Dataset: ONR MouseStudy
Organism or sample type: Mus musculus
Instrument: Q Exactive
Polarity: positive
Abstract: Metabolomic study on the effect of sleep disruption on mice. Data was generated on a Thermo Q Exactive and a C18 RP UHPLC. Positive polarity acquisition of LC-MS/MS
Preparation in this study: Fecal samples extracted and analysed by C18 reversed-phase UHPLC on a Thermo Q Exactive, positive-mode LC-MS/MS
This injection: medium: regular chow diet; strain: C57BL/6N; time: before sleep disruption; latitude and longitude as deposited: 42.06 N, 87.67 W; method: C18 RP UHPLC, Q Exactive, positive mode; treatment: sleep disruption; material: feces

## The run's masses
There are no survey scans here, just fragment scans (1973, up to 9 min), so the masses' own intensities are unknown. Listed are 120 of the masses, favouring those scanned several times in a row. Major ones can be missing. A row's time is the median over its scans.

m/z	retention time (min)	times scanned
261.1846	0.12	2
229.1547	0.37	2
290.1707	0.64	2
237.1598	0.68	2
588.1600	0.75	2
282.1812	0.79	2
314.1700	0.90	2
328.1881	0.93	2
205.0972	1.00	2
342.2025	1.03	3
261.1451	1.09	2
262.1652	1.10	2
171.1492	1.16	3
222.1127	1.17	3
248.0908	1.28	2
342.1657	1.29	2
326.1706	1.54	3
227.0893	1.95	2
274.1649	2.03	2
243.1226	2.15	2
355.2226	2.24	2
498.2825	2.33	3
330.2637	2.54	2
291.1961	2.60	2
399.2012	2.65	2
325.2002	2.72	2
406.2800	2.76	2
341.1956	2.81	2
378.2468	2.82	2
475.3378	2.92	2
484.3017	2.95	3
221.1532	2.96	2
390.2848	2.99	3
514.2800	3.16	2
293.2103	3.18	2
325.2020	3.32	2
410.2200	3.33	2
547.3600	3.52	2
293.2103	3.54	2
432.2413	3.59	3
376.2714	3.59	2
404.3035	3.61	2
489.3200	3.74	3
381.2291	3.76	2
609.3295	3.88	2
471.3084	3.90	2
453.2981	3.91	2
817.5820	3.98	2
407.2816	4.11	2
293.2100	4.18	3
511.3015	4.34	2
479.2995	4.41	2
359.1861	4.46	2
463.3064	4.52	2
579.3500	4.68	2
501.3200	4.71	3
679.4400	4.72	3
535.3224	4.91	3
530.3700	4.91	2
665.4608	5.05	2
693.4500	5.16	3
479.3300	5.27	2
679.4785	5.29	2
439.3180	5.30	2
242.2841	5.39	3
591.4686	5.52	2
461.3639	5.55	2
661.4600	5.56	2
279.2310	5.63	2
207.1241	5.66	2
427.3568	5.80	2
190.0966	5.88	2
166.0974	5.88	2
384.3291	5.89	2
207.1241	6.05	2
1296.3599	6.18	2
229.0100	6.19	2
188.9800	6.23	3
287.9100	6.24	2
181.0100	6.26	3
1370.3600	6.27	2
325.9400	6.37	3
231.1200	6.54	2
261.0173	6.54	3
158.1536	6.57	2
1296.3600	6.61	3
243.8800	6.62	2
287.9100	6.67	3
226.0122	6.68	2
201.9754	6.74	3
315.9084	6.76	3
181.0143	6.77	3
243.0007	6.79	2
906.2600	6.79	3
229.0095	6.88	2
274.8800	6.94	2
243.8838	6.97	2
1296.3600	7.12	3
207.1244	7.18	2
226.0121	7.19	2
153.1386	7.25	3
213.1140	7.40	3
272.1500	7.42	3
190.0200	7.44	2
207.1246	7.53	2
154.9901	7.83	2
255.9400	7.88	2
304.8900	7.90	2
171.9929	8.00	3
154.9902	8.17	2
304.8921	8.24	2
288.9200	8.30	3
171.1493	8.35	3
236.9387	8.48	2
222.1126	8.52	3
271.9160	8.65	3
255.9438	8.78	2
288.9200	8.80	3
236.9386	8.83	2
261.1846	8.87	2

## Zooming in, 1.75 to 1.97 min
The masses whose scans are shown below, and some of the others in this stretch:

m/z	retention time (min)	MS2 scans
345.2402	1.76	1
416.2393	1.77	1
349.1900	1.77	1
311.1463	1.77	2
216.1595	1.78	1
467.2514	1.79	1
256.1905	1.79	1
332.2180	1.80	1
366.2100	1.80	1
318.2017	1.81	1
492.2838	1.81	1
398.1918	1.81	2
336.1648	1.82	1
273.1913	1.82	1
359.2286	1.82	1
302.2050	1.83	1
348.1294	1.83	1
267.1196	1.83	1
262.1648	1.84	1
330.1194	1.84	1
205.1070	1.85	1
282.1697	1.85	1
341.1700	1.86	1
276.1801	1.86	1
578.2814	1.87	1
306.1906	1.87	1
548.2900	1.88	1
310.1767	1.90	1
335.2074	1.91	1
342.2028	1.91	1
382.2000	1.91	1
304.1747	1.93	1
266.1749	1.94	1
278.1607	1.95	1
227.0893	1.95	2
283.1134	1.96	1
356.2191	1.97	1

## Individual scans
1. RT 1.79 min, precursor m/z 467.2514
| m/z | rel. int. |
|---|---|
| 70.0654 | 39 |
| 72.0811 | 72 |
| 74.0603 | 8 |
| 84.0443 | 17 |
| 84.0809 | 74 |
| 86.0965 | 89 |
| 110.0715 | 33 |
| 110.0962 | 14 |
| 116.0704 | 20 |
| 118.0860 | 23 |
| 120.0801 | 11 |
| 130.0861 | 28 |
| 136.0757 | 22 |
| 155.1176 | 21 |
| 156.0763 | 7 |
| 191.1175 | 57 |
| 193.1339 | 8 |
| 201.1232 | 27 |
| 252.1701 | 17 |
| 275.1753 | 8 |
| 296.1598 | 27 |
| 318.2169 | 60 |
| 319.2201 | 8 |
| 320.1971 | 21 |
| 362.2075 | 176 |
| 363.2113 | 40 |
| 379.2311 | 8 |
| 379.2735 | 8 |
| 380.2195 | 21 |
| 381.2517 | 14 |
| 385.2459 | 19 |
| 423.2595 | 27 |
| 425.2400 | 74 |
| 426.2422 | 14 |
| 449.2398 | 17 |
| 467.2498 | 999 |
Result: Tentative composition C22H35N4O7+.
Peak formulas, by exact mass: 467.2498 = C22H35N4O7+ precursor; 449.2398 = C22H33N4O6+ (H2O lost); 425.2400 = C20H33N4O6+ (C2H2O lost); 423.2595 = C21H35N4O5+ (CO2 lost); 362.2075 = C19H28N3O4+; 320.1971 = C17H26N3O3+; 318.2169 = C18H28N3O2+; 296.1598 = C14H22N3O4+; 275.1753 = C16H23N2O2+; 252.1701 = C13H22N3O2+; 201.1232 = C9H17N2O3+; 193.1339 = C11H17N2O+; 191.1175 = C11H15N2O+; 156.0763 = C6H10N3O2+; 155.1176 = C8H15N2O+; 136.0757 = C8H10NO+; 130.0861 = C6H12NO2+; 120.0801 = C8H10N+; 118.0860 = C5H12NO2+; 116.0704 = C5H10NO2+; 110.0962 = C7H12N+; 110.0715 = C5H8N3+; 86.0965 = C5H12N+; 84.0809 = C5H10N+; 84.0443 = C4H6NO+; 74.0603 = C3H8NO+; 72.0811 = C4H10N+; 70.0654 = C4H8N+

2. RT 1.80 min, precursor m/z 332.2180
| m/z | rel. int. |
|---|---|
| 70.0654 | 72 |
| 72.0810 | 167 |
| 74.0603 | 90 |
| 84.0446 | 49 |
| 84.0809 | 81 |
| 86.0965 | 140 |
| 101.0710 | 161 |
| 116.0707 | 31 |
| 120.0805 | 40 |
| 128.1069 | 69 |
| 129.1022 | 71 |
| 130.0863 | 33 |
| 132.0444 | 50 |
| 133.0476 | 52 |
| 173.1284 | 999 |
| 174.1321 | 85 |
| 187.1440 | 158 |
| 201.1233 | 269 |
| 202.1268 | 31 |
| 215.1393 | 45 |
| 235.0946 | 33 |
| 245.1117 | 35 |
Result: C15H30N3O5+; most likely C15H29N3O5 as [M+H]+. No structure assigned.
Structure candidates for C15H29N3O5 [M+H]+, most likely first: Thr-Val-Leu, CC(C)CC(NC(=O)C(NC(=O)C(N)C(C)O)C(C)C)C(=O)O, p=20%; Thr-Val-Ile, CCC(C)C(NC(=O)C(NC(=O)C(N)C(C)O)C(C)C)C(=O)O, p=14%; other, p=66%
Peak formulas, by exact mass: 215.1393 = C10H19N2O3+; 201.1233 = C9H17N2O3+; 187.1440 = C9H19N2O2+; 173.1284 = C8H17N2O2+; 132.0444 = C8H6NO+; 129.1022 = C6H13N2O+; 128.1069 = C7H14NO+; 120.0805 = C8H10N+; 101.0710 = C4H9N2O+; 86.0965 = C5H12N+; 84.0809 = C5H10N+; 84.0446 = C4H6NO+; 74.0603 = C3H8NO+; 72.0810 = C4H10N+; 70.0654 = C4H8N+

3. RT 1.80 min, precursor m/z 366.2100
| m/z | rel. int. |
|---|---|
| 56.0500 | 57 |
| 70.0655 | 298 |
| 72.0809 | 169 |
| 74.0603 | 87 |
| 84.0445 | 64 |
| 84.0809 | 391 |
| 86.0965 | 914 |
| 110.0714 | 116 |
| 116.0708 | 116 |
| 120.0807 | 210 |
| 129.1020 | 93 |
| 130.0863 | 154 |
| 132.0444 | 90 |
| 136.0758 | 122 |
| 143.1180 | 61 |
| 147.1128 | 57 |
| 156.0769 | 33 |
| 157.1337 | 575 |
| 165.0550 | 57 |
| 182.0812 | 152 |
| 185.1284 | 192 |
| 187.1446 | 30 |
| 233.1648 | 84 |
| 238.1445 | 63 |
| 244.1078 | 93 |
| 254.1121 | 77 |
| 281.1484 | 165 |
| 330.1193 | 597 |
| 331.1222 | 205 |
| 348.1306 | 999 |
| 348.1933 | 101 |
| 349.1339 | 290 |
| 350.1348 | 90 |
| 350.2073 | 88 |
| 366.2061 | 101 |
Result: The ion is C14H33NNaO8+. This ion alone may not settle the call.

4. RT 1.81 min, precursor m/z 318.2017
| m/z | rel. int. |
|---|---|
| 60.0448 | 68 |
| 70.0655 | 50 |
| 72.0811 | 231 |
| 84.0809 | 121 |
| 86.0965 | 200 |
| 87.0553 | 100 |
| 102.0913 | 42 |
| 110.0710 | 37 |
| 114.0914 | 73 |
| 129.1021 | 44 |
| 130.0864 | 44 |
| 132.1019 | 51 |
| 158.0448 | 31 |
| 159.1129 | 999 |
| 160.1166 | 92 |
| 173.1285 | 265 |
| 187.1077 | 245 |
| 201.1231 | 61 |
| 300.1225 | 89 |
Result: C14H28N3O5+; most likely C14H27N3O5 as [M+H]+. No structure assigned. Class: Carboxylic acids and derivatives.
Structure candidates for C14H27N3O5 [M+H]+, most likely first: Ser-Val-Ile, CCC(C)C(NC(=O)C(NC(=O)C(N)CO)C(C)C)C(=O)O, p=20%; Ser-Val-Leu, CC(C)CC(NC(=O)C(NC(=O)C(N)CO)C(C)C)C(=O)O, p=15%; Ser-Leu-Val, CC(C)CC(NC(=O)C(N)CO)C(=O)NC(C(=O)O)C(C)C, p=7%; other, p=58%
Peak formulas, by exact mass: 201.1231 = C9H17N2O3+; 187.1077 = C8H15N2O3+; 173.1285 = C8H17N2O2+; 159.1129 = C7H15N2O2+; 132.1019 = C6H14NO2+; 130.0864 = C6H12NO2+; 129.1021 = C6H13N2O+; 114.0914 = C6H12NO+; 102.0913 = C5H12NO+; 87.0553 = C3H7N2O+; 86.0965 = C5H12N+; 84.0809 = C5H10N+; 72.0811 = C4H10N+; 70.0655 = C4H8N+; 60.0448 = C2H6NO+

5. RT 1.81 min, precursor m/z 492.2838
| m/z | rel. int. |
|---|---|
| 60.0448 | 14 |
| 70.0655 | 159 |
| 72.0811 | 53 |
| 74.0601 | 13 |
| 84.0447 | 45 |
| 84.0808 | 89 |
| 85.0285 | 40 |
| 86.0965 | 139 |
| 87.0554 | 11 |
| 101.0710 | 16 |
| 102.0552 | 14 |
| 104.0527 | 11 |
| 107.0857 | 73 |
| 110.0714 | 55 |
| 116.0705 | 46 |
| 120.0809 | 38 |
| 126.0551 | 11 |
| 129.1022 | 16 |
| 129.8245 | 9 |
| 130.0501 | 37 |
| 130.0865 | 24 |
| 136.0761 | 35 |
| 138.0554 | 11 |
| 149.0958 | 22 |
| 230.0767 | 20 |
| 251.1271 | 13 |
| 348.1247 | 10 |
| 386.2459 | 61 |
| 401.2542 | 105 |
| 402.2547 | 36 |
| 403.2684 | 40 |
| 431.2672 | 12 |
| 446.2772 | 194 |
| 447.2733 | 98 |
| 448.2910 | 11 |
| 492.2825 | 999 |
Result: Losses from the precursor: CH2O2 to 446.2772. Small ions: 138.0554 C7H8NO2+, 136.0761 C8H10NO+, 130.0501 C5H8NO3+, 120.0809 C8H10N+, 116.0705 C5H10NO2+, 107.0857 C8H11+, 102.0552 C4H8NO2+, 101.0710 C4H9N2O+, 87.0554 C3H7N2O+, 86.0965 C5H12N+, 85.0285 C4H5O2+, 84.0808 C5H10N+, 84.0447 C4H6NO+, 74.0601 C3H8NO+, 72.0811 C4H10N+, 70.0655 C4H8N+, 60.0448 C2H6NO+. Often a marker: 136.0761 (tyrosine immonium), 120.0809 (phenylalanine immonium), 86.0965 (leucine or isoleucine immonium); isomers are possible.

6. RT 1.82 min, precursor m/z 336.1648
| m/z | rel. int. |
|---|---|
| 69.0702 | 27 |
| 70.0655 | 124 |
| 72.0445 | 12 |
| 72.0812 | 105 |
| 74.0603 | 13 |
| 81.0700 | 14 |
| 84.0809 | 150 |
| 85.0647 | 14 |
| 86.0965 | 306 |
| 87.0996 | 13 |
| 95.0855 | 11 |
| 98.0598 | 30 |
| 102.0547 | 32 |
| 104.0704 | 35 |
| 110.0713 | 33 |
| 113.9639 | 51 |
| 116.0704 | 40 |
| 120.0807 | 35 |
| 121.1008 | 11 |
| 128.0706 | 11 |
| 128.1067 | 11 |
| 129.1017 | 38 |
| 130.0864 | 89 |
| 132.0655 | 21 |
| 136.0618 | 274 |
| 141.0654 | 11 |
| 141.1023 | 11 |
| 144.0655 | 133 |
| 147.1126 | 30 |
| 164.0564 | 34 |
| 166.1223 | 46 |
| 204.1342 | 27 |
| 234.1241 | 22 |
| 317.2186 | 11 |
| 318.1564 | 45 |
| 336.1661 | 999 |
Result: Small ions: 147.1126 C6H15N2O2+, 144.0655 C6H10NO3+, 132.0655 C5H10NO3+, 120.0807 C8H10N+, 116.0704 C5H10NO2+, 104.0704 C4H10NO2+, 102.0547 C4H8NO2+, 86.0965 C5H12N+, 84.0809 C5H10N+, 72.0812 C4H10N+, 70.0655 C4H8N+, 69.0702 C5H9+. Often a marker: 86.0965 (leucine or isoleucine immonium), 84.0809 (lysine or pipecolate immonium), 70.0655 (proline immonium); isomers are possible. Formula candidates: C15H22N5O4+ 0.25.

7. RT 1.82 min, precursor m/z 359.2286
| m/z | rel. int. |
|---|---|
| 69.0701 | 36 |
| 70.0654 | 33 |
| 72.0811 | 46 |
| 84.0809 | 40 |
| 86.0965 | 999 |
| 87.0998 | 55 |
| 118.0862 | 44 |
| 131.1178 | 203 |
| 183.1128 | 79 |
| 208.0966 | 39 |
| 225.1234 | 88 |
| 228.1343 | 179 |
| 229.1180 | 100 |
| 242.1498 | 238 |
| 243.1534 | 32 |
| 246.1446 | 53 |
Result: Tentatively Ile-Gln-Val, CCC(C)C(N)C(=O)NC(CCC(N)=O)C(=O)NC(C(=O)O)C(C)C or a related isomer (C16H30N4O5, [M+H]+). Class: Carboxylic acids and derivatives.
Structure candidates for C16H30N4O5 [M+H]+, most likely first: Ile-Gln-Val, CCC(C)C(N)C(=O)NC(CCC(N)=O)C(=O)NC(C(=O)O)C(C)C, p=38%; Leu-Gln-Val, CC(C)CC(N)C(=O)NC(CCC(N)=O)C(=O)NC(C(=O)O)C(C)C, p=11%; other, p=51%
Peak formulas, by exact mass: 246.1446 = C10H20N3O4+; 242.1498 = C11H20N3O3+; 229.1180 = C10H17N2O4+; 228.1343 = C10H18N3O3+; 225.1234 = C11H17N2O3+; 183.1128 = C9H15N2O2+; 131.1178 = C6H15N2O+; 118.0862 = C5H12NO2+; 86.0965 = C5H12N+; 84.0809 = C5H10N+; 72.0811 = C4H10N+

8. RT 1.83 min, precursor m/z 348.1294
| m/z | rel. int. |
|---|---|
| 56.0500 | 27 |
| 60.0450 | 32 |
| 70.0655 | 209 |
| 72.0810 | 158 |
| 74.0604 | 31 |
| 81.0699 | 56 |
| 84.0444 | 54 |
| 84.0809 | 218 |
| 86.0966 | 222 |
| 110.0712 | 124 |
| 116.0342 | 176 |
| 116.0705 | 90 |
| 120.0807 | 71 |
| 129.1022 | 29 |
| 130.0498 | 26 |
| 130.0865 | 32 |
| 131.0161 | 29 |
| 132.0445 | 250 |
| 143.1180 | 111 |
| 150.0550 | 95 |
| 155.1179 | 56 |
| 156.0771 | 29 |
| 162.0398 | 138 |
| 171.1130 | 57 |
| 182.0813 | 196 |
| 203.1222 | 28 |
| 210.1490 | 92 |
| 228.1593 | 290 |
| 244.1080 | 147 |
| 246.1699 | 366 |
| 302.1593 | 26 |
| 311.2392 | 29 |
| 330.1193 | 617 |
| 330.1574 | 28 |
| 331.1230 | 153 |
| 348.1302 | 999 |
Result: Losses from the precursor: H2O to 330.1193. Small ions: 120.0807 C8H10N+, 116.0705 C5H10NO2+, 116.0342 C4H6NO3+, 86.0966 C5H12N+, 84.0809 C5H10N+, 84.0444 C4H6NO+, 81.0699 C6H9+, 72.0810 C4H10N+, 70.0655 C4H8N+, 60.0450 C2H6NO+. Often a marker: 86.0966 (leucine or isoleucine immonium), 84.0809 (lysine or pipecolate immonium), 70.0655 (proline immonium); isomers are possible. Formula candidates: C15H26NO4S2+ 0.23.

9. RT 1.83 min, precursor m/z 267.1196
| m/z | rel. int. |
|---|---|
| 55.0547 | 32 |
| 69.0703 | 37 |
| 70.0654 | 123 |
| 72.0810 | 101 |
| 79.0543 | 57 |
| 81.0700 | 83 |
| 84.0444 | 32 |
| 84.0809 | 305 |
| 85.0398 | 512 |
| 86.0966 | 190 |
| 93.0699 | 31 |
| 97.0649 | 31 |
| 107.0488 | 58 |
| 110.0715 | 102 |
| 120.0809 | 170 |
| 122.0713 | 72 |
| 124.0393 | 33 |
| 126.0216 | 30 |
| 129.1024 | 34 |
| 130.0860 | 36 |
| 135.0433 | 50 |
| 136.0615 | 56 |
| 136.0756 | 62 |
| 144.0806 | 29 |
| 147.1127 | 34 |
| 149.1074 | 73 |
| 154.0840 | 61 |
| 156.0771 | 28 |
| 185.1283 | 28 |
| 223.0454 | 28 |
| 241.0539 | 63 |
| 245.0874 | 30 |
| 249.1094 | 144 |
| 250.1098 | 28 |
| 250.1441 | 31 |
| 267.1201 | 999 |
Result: Losses from the precursor: H2O to 249.1094. Formula candidates: C10H15N6O3+ 0.84. The first would be C10H14N6O3 as [M+H]+. If C10H15N6O3+: fragments: 249.1094 C10H13N6O2+, 156.0771 C6H10N3O2+, 136.0615 C5H6N5+, 130.0860 C6H12NO2+, 129.1024 C6H13N2O+, 124.0393 C6H6NO2+, 122.0713 C6H8N3+, 110.0715 C5H8N3+, 97.0649 C6H9O+, 86.0966 C5H12N+, 85.0398 C3H5N2O+, 84.0809 C5H10N+, 84.0444 C4H6NO+, 81.0700 C6H9+, 79.0543 C6H7+, 72.0810 C4H10N+, 70.0654 C4H8N+, 69.0703 C5H9+, 55.0547 C4H7+.

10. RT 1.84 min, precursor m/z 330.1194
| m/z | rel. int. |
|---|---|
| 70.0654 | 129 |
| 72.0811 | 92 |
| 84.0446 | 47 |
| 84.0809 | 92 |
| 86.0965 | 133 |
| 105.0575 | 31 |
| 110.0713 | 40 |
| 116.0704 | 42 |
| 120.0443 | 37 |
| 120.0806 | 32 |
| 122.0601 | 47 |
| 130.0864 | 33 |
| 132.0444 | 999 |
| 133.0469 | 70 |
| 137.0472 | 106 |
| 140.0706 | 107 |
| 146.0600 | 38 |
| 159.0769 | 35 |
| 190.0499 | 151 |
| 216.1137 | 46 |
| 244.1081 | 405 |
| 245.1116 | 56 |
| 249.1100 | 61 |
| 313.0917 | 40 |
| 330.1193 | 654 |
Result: Small ions: 86.0965 C5H12N+, 84.0809 C5H10N+, 72.0811 C4H10N+, 70.0654 C4H8N+.

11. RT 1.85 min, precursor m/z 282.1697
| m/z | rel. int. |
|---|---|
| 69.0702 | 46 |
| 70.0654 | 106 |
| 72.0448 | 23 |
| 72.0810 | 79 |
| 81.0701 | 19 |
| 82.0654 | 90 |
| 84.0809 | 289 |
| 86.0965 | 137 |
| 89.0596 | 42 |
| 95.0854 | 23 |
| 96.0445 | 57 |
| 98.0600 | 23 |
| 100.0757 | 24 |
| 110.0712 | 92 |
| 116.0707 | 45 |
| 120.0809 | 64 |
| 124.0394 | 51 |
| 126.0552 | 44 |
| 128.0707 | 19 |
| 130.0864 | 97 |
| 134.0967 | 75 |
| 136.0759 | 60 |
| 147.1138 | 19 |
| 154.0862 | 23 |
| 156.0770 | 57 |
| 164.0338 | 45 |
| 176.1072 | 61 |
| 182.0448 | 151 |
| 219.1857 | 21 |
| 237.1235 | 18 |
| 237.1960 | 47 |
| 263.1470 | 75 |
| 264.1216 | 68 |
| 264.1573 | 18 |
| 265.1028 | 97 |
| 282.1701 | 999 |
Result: C15H24NO4+; most likely C15H23NO4 as [M+H]+. No structure assigned.
Peak formulas, by exact mass: 282.1701 = C15H24NO4+ precursor; 182.0448 = C8H8NO4+; 176.1072 = C11H14NO+; 154.0862 = C8H12NO2+; 136.0759 = C8H10NO+; 134.0967 = C9H12N+; 130.0864 = C6H12NO2+; 128.0707 = C6H10NO2+; 126.0552 = C6H8NO2+; 124.0394 = C6H6NO2+; 120.0809 = C8H10N+; 116.0707 = C5H10NO2+; 100.0757 = C5H10NO+; 98.0600 = C5H8NO+; 96.0445 = C5H6NO+; 95.0854 = C7H11+; 86.0965 = C5H12N+; 84.0809 = C5H10N+; 82.0654 = C5H8N+; 81.0701 = C6H9+; 72.0810 = C4H10N+; 72.0448 = C3H6NO+; 70.0654 = C4H8N+; 69.0702 = C5H9+

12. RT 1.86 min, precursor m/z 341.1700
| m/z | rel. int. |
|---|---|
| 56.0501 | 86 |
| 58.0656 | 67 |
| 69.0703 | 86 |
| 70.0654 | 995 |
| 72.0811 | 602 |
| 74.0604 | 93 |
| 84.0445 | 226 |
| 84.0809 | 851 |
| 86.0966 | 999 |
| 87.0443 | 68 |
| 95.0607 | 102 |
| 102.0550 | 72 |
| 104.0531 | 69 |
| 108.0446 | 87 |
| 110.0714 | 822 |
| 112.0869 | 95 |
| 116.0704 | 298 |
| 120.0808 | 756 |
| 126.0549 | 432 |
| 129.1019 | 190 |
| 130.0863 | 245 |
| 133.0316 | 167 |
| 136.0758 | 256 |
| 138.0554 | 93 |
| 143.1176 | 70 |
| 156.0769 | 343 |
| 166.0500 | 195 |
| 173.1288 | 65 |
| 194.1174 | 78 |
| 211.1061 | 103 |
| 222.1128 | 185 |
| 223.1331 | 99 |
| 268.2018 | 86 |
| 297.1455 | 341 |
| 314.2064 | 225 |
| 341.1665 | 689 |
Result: Small ions: 138.0554 C7H8NO2+, 120.0808 C8H10N+, 116.0704 C5H10NO2+, 102.0550 C4H8NO2+, 95.0607 C5H7N2+, 87.0443 C4H7O2+, 86.0966 C5H12N+, 84.0809 C5H10N+, 84.0445 C4H6NO+, 74.0604 C3H8NO+, 72.0811 C4H10N+, 70.0654 C4H8N+, 69.0703 C5H9+, 58.0656 C3H8N+, 56.0501 C3H6N+. Often a marker: 120.0808 (phenylalanine immonium), 86.0966 (leucine or isoleucine immonium), 84.0809 (lysine or pipecolate immonium); isomers are possible.

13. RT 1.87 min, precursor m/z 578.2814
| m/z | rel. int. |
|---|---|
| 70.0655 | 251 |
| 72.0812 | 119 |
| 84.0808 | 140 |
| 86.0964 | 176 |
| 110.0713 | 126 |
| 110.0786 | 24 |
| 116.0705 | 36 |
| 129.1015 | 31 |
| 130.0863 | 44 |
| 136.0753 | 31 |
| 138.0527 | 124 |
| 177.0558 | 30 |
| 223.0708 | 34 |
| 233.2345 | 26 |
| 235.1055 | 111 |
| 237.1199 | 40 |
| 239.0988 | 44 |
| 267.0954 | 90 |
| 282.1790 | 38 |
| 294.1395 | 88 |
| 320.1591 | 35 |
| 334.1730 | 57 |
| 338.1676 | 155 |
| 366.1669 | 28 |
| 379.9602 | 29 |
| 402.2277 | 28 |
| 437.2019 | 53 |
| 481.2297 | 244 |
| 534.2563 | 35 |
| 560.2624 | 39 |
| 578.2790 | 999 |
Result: C25H41N5NaO9+; most likely C25H41N5O9 as [M+Na]+. No structure assigned.
Peak formulas, by exact mass: 578.2790 = C25H41N5NaO9+ precursor; 267.0954 = C10H16N2NaO5+; 235.1055 = C10H16N2NaO3+; 233.2345 = C11H29N4O+; 223.0708 = C10H11N2O4+; 177.0558 = C11H8NNa+•; 138.0527 = C5H9NNaO2+; 136.0753 = C8H10NO+; 130.0863 = C6H12NO2+; 129.1015 = C6H13N2O+; 116.0705 = C5H10NO2+; 110.0713 = C5H8N3+; 86.0964 = C5H12N+; 84.0808 = C5H10N+; 72.0812 = C4H10N+; 70.0655 = C4H8N+

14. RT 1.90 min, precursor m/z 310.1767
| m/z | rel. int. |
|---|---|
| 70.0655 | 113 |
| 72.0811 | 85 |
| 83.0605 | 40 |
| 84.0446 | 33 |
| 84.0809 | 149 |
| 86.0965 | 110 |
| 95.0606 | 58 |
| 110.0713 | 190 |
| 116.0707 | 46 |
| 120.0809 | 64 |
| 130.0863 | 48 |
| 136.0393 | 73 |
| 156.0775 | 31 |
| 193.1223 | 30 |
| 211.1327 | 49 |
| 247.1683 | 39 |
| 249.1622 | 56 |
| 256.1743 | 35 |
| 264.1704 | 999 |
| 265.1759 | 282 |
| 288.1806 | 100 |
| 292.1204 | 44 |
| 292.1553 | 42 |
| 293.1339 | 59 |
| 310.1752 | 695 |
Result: Tentative composition C15H24N3O4+. This spectrum alone may not be enough to confirm it.
Structure candidates for C15H23N3O4 [M+H]+, most likely first: Pro-Pro-Pro, O=C(O)C1CCCN1C(=O)C1CCCN1C(=O)C1CCCN1, p=41%; other, p=59%
Peak formulas, by exact mass: 310.1752 = C15H24N3O4+ precursor; 264.1704 = C14H22N3O2+ (CH2O2 lost); 211.1327 = C12H19O3+ (C3H5N3O lost); 136.0393 = C7H6NO2+; 130.0863 = C6H12NO2+; 120.0809 = C8H10N+; 116.0707 = C5H10NO2+; 110.0713 = C5H8N3+; 95.0606 = C5H7N2+; 86.0965 = C5H12N+; 84.0809 = C5H10N+; 83.0605 = C4H7N2+; 72.0811 = C4H10N+; 70.0655 = C4H8N+

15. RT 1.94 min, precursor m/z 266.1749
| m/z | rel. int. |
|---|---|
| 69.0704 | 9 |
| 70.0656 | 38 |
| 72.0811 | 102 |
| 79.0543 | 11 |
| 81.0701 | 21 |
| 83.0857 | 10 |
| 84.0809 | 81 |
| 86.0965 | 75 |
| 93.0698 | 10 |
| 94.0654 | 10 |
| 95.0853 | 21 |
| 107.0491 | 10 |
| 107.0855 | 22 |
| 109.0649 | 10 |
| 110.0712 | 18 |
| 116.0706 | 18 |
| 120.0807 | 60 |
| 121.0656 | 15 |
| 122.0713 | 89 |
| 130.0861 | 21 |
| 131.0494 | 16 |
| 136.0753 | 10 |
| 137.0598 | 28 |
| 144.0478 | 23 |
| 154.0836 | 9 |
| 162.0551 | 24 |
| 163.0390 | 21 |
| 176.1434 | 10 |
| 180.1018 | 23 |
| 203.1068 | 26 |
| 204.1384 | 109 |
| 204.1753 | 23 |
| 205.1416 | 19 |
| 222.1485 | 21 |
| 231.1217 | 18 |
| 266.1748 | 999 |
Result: The ion is C15H24NO3+.
Peak formulas, by exact mass: 266.1748 = C15H24NO3+ precursor; 222.1485 = C13H20NO2+ (C2H4O lost); 204.1753 = C14H22N+ (CH2O3 lost); 204.1384 = C13H18NO+ (C2H6O2 lost); 203.1068 = C13H15O2+; 180.1018 = C10H14NO2+ (C5H10O lost); 176.1434 = C12H18N+ (C3H6O3 lost); 137.0598 = C8H9O2+; 136.0753 = C8H10NO+; 131.0494 = C9H7O+; 130.0861 = C6H12NO2+; 121.0656 = C8H9O+; 120.0807 = C8H10N+; 116.0706 = C5H10NO2+; 109.0649 = C7H9O+; 107.0855 = C8H11+; 107.0491 = C7H7O+; 95.0853 = C7H11+; 94.0654 = C6H8N+; 93.0698 = C7H9+; 86.0965 = C5H12N+; 84.0809 = C5H10N+; 83.0857 = C6H11+; 81.0701 = C6H9+; 79.0543 = C6H7+; 72.0811 = C4H10N+; 70.0656 = C4H8N+; 69.0704 = C5H9+

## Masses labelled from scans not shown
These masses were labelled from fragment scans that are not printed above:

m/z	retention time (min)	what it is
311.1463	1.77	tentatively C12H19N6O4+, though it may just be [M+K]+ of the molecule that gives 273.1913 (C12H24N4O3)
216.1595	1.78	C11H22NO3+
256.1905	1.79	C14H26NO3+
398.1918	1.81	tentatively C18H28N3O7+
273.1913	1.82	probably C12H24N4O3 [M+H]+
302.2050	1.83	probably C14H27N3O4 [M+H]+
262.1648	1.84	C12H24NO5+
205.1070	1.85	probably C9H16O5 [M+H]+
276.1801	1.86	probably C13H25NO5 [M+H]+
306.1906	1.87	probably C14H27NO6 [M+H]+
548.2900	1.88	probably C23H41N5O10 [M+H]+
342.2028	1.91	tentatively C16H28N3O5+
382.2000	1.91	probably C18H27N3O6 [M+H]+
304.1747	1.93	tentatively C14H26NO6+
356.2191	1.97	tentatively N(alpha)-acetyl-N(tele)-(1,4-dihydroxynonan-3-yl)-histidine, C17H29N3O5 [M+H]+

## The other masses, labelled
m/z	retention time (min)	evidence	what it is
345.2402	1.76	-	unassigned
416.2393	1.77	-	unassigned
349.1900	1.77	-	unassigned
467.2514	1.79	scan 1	tentatively C22H35N4O7+
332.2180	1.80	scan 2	probably C15H29N3O5 [M+H]+
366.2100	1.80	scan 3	probably C14H33NNaO8+
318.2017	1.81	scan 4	probably C14H27N3O5 [M+H]+
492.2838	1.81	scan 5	unassigned
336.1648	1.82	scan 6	unassigned
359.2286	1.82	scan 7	tentatively Ile-Gln-Val or an isomer, C16H30N4O5 [M+H]+
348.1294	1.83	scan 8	unassigned
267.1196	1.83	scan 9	unassigned
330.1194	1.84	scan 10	unassigned
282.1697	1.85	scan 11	probably C15H23NO4 [M+H]+
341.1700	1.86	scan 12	unassigned
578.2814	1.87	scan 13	probably C25H41N5O9 [M+Na]+
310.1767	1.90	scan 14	tentatively C15H24N3O4+
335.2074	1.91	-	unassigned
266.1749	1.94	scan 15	C15H24NO3+
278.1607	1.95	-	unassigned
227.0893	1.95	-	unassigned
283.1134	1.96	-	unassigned